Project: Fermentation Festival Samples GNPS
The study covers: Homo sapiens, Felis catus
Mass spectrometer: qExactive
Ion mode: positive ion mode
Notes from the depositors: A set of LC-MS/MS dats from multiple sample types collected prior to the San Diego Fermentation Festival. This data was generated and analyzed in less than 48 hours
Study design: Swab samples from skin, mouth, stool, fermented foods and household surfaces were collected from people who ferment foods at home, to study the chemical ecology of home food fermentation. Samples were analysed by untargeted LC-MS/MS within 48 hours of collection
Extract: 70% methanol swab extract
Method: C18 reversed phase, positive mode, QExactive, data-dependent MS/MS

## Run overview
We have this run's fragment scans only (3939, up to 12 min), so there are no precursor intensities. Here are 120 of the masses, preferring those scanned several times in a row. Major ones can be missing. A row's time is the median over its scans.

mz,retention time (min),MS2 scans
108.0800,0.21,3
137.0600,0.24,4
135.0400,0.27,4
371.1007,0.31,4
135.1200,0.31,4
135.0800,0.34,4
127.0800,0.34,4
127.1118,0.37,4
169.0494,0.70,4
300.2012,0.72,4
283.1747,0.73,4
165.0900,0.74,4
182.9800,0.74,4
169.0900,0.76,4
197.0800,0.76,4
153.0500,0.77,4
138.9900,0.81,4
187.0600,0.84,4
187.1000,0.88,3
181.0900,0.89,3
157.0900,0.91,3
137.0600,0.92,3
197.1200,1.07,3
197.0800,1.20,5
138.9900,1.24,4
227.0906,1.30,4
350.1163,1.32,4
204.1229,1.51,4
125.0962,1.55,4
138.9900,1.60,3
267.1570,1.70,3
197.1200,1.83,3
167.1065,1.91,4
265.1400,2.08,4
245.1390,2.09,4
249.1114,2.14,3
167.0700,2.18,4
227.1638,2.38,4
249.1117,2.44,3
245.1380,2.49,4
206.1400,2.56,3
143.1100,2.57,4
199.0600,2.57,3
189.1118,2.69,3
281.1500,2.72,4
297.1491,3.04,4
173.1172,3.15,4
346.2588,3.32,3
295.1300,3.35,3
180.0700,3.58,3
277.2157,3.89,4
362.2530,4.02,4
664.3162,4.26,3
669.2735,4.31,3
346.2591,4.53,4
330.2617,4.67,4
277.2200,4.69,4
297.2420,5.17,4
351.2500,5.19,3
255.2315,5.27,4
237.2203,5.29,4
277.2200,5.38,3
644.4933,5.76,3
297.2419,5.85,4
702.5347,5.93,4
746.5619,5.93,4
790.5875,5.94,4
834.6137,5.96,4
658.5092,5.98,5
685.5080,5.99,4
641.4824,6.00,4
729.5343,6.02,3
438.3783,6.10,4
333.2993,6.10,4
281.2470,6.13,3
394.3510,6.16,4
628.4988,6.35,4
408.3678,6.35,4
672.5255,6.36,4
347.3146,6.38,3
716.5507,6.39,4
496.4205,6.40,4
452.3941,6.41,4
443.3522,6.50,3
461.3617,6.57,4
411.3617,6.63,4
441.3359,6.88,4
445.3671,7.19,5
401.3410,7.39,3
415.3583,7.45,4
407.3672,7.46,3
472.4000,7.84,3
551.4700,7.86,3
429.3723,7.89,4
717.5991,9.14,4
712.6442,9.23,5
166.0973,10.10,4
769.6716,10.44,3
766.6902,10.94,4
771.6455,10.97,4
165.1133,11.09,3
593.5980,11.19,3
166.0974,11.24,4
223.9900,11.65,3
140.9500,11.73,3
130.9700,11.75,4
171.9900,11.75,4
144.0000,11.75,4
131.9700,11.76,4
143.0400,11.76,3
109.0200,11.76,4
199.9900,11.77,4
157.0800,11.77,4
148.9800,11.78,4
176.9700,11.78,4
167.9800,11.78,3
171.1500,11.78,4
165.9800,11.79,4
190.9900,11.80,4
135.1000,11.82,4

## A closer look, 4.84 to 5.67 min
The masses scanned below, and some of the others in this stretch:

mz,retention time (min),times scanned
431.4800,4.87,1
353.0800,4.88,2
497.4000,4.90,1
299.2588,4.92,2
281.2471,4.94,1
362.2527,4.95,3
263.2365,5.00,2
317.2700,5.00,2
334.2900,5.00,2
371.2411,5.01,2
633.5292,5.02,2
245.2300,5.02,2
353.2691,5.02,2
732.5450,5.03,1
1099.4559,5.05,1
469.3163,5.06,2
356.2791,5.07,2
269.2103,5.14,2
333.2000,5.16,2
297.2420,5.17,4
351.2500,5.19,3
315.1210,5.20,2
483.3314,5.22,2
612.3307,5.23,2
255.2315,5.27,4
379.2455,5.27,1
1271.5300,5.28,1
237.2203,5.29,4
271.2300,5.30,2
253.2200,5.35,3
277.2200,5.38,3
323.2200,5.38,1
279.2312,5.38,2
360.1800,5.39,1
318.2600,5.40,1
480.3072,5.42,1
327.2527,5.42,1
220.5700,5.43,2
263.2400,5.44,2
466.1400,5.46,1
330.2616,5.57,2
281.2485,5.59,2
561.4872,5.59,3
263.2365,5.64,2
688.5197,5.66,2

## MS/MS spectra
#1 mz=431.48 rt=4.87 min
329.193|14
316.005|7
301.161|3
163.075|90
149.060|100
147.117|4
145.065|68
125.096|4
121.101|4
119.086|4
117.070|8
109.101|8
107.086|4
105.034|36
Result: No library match. No confident formula. Small ions: 117.070 C9H9+, 109.101 C8H13+.

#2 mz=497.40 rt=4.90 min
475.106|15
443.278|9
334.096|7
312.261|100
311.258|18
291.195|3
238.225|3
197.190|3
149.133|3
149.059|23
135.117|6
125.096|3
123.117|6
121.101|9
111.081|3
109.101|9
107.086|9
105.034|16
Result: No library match. No confident formula. Small ions: 135.117 C10H15+, 123.117 C9H15+, 109.101 C8H13+, 107.086 C8H11+.

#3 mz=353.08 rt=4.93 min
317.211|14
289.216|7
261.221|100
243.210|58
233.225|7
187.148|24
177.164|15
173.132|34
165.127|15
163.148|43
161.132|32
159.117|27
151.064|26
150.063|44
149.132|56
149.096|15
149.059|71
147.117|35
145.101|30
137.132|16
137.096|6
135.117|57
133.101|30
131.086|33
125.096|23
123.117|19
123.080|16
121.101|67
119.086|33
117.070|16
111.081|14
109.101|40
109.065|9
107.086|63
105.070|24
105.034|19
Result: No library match. No confident formula. Small ions: 173.132 C13H17+, 161.132 C12H17+, 159.117 C12H15+, 149.132 C11H17+, 147.117 C11H15+, 145.101 C11H13+, 137.132 C10H17+, 135.117 C10H15+, 133.101 C10H13+, 131.086 C10H11+, 125.096 C8H13O+, 123.117 C9H15+, 123.080 C8H11O+, 119.086 C9H11+, 117.070 C9H9+, 111.081 C7H11O+, 109.101 C8H13+, 107.086 C8H11+, 105.070 C8H9+.

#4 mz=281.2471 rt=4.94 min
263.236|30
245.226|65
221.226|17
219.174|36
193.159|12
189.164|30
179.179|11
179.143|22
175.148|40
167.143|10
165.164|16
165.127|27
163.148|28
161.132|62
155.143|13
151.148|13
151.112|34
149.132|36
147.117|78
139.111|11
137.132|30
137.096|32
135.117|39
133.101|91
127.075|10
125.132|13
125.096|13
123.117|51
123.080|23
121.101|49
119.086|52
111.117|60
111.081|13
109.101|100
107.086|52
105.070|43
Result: [M+H]+ of C18H32O2. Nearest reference: FA 18:2; the fit is partial. Belongs to fatty acid.
Fragment ions: 263.236: C18H31O+ (loss of H2O) | 245.226: C18H29+ (loss of 2 H2O) | 221.226: C16H29+ (loss of C2H4O2) | 193.159: C13H21O+ (loss of C5H12O) | 179.179: C13H23+ | 179.143: C12H19O+ | 167.143: C11H19O+ | 165.164: C12H21+ | 165.127: C11H17O+ | 163.148: C12H19+ | 151.148: C11H19+ | 151.112: C10H15O+ | 149.132: C11H17+ | 147.117: C11H15+ | 139.111: C9H15O+ | 137.132: C10H17+ | 137.096: C9H13O+ | 135.117: C10H15+ | 133.101: C10H13+ | 125.132: C9H17+ | 125.096: C8H13O+ | 123.117: C9H15+ | 119.086: C9H11+ | 111.117: C8H15+ | 111.081: C7H11O+ | 109.101: C8H13+ | 107.086: C8H11+ | 105.070: C8H9+

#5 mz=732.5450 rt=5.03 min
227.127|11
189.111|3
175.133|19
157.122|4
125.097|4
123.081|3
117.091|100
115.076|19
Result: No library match. No confident formula. Small ions: 117.091 C6H13O2+, 115.076 C6H11O2+.

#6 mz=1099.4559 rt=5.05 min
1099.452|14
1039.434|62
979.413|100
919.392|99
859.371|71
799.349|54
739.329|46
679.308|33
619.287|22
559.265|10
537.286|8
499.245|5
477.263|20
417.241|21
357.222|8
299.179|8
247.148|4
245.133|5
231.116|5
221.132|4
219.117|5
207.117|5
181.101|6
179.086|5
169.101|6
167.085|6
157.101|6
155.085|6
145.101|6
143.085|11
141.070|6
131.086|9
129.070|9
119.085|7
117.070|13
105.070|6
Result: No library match. No confident formula. Small ions: 169.101 C13H13+, 157.101 C12H13+, 155.085 C12H11+, 145.101 C11H13+, 143.085 C11H11+, 141.070 C11H9+, 131.086 C10H11+, 129.070 C10H9+, 119.085 C9H11+, 117.070 C9H9+, 105.070 C8H9+.

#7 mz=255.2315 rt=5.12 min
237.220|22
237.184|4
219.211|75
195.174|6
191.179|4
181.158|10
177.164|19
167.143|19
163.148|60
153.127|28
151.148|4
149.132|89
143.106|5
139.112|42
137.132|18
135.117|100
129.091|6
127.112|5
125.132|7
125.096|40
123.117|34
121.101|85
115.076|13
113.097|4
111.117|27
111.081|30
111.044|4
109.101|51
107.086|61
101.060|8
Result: [M+H]+ of C16H30O2. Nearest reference: FA 16:1; the fit is partial. The chain is known only by its carbons and double bonds.
Fragment ions: 181.158: C12H21O+ (loss of C4H10O) | 177.164: C13H21+ | 167.143: C11H19O+ (loss of C5H12O) | 153.127: C10H17O+ | 151.148: C11H19+ | 143.106: C8H15O2+ | 139.112: C9H15O+ | 137.132: C10H17+ | 135.117: C10H15+ | 129.091: C7H13O2+ | 127.112: C8H15O+ | 125.132: C9H17+ | 125.096: C8H13O+ | 123.117: C9H15+ | 115.076: C6H11O2+ | 113.097: C7H13O+ | 111.117: C8H15+ | 111.081: C7H11O+ | 109.101: C8H13+ | 107.086: C8H11+

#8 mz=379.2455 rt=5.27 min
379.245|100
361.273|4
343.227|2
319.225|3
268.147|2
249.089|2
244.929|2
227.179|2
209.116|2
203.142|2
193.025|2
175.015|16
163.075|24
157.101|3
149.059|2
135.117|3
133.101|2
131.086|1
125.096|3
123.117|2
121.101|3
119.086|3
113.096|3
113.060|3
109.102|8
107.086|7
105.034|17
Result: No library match. No confident formula. Small ions: 157.101 C12H13+, 135.117 C10H15+, 133.101 C10H13+, 131.086 C10H11+, 125.096 C8H13O+, 123.117 C9H15+, 119.086 C9H11+, 113.096 C7H13O+, 113.060 C6H9O2+, 109.102 C8H13+, 107.086 C8H11+.

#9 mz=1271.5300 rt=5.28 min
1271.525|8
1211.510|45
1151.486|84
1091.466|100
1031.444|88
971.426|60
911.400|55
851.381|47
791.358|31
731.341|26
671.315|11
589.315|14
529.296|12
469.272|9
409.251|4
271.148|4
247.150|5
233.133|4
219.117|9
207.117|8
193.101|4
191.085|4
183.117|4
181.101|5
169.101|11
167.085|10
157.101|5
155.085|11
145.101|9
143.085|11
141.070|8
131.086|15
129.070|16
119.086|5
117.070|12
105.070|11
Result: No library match. No confident formula. Small ions: 169.101 C13H13+, 155.085 C12H11+, 145.101 C11H13+, 143.085 C11H11+, 141.070 C11H9+, 131.086 C10H11+, 129.070 C10H9+, 117.070 C9H9+, 105.070 C8H9+.

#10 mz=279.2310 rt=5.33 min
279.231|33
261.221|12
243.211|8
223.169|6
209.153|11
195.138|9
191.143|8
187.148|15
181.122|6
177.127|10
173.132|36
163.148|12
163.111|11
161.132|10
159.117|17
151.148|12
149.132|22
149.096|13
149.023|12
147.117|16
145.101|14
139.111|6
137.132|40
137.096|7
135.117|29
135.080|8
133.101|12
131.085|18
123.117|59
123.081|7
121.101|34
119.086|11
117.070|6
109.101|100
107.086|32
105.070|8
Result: C18H30O2, [M+H]+: FA 18:3 or an isomer (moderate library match). Double-bond position and branching are not determined. Class: fatty acid.
Fragment ions: 279.231: precursor | 261.221: C18H29O+ (loss of H2O) | 243.211: C18H27+ (loss of 2 H2O) | 223.169: C14H23O2+ (loss of C4H8) | 209.153: C13H21O2+ (loss of C5H10) | 195.138: C12H19O2+ (loss of C6H12) | 191.143: C13H19O+ (loss of C5H12O) | 181.122: C11H17O2+ (loss of C7H14) | 177.127: C12H17O+ | 163.148: C12H19+ | 163.111: C11H15O+ | 161.132: C12H17+ | 151.148: C11H19+ | 149.132: C11H17+ | 147.117: C11H15+ | 145.101: C11H13+ | 137.132: C10H17+ | 137.096: C9H13O+ | 135.117: C10H15+ | 133.101: C10H13+ | 131.085: C10H11+ | 123.117: C9H15+ | 119.086: C9H11+ | 109.101: C8H13+ | 107.086: C8H11+ | 105.070: C8H9+

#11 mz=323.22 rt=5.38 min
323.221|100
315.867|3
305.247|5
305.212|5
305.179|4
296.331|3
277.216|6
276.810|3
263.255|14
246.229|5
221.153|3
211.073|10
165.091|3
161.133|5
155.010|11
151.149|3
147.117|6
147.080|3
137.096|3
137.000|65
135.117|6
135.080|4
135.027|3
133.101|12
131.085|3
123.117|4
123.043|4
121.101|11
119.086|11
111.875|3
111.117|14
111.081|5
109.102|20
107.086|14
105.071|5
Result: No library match. No confident formula. Small ions: 161.133 C12H17+, 147.117 C11H15+, 135.117 C10H15+, 135.080 C9H11O+, 133.101 C10H13+, 123.117 C9H15+, 119.086 C9H11+, 111.117 C8H15+, 111.081 C7H11O+, 107.086 C8H11+.

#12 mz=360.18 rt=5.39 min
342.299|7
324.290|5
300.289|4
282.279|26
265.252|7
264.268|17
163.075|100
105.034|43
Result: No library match. No confident formula.

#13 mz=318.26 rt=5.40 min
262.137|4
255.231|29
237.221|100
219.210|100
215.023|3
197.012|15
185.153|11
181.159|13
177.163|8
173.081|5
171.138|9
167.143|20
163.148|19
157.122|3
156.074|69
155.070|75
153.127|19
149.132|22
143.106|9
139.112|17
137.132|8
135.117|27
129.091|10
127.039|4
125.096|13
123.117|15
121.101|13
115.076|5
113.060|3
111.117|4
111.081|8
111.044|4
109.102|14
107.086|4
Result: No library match. No confident formula. Small ions: 115.076 C6H11O2+, 111.081 C7H11O+, 109.102 C8H13+.

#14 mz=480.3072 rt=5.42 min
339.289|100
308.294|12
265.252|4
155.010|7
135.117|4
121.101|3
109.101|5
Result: Level 3: LPE 18:1 | C23H46NO7P | [M+H]+. The chain is known only by its carbons and double bonds.
Fragment ions: 339.289: C21H39O3+ | 308.294: C20H38NO+ | 265.252: C18H33O+ | 155.010: C3H8O5P+ | 109.101: C8H13+

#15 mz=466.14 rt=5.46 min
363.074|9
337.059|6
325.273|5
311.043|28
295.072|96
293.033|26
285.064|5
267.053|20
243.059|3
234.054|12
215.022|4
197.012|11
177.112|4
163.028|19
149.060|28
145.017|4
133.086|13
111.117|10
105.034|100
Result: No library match. No confident formula. Small ions: 133.086 C6H13O3+, 111.117 C8H15+.

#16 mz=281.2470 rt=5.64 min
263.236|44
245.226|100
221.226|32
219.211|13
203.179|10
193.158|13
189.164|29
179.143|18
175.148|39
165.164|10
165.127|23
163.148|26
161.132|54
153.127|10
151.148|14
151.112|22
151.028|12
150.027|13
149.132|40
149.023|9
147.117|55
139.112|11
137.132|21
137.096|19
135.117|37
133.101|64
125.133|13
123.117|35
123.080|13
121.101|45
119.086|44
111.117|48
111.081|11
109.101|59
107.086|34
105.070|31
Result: Tentative: FA 18:2 (C18H32O2, [M+H]+). The chain is known only by its carbons and double bonds.
Fragment ions: 263.236: C18H31O+ (loss of H2O) | 245.226: C18H29+ (loss of 2 H2O) | 221.226: C16H29+ (loss of C2H4O2) | 219.211: C16H27+ (loss of C2H6O2) | 193.158: C13H21O+ (loss of C5H12O) | 179.143: C12H19O+ | 165.164: C12H21+ | 165.127: C11H17O+ | 163.148: C12H19+ | 153.127: C10H17O+ | 151.148: C11H19+ | 151.112: C10H15O+ | 149.132: C11H17+ | 147.117: C11H15+ | 139.112: C9H15O+ | 137.132: C10H17+ | 137.096: C9H13O+ | 135.117: C10H15+ | 133.101: C10H13+ | 125.133: C9H17+ | 123.117: C9H15+ | 119.086: C9H11+ | 111.117: C8H15+ | 111.081: C7H11O+ | 109.101: C8H13+ | 107.086: C8H11+ | 105.070: C8H9+

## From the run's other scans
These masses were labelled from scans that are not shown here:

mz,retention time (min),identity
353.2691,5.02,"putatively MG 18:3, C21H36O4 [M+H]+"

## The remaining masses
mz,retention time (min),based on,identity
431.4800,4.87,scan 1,no label
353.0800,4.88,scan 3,no label
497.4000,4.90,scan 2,no label
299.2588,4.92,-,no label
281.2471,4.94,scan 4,"tentatively FA 18:2 or an isomer, C18H32O2 [M+H]+"
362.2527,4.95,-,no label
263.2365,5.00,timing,probably [M+H-H2O]+ of the molecule that gives 281.2471 (tentatively FA 18:2 or an isomer)
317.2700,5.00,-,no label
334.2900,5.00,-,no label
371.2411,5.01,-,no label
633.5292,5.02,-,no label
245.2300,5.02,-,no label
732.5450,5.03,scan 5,no label
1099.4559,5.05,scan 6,no label
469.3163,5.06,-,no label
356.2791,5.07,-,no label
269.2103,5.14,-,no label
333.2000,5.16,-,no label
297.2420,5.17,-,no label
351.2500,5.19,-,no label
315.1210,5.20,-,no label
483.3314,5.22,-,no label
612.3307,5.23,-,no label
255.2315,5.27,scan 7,"tentatively FA 16:1 or an isomer, C16H30O2 [M+H]+"
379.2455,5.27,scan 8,no label
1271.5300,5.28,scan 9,no label
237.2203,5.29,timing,probably [M+H-H2O]+ of the molecule that gives 255.2315 (tentatively FA 16:1 or an isomer)
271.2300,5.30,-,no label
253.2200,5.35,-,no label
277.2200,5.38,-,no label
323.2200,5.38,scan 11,no label
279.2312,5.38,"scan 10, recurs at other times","tentatively FA 18:3 or an isomer, C18H30O2 [M+H]+ (perhaps background, or a peak's tail)"
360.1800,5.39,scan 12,no label
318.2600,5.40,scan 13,no label
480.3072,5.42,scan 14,"LPE 18:1, C23H46NO7P [M+H]+"
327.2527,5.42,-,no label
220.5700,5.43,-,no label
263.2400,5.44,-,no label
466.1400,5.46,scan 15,no label
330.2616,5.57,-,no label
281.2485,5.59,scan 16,"tentatively FA 18:2 or an isomer, C18H32O2 [M+H]+"
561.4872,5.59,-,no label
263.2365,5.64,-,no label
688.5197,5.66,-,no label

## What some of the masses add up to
- At 4.94 min, 2 masses probably come from one molecule, tentatively FA 18:2 or an isomer (C18H32O2): 281.2471 [M+H]+ and 263.2365 [M+H-H2O]+.
- At 5.27 min, 2 masses probably come from one molecule, tentatively FA 16:1 or an isomer (C16H30O2): 255.2315 [M+H]+ and 237.2203 [M+H-H2O]+.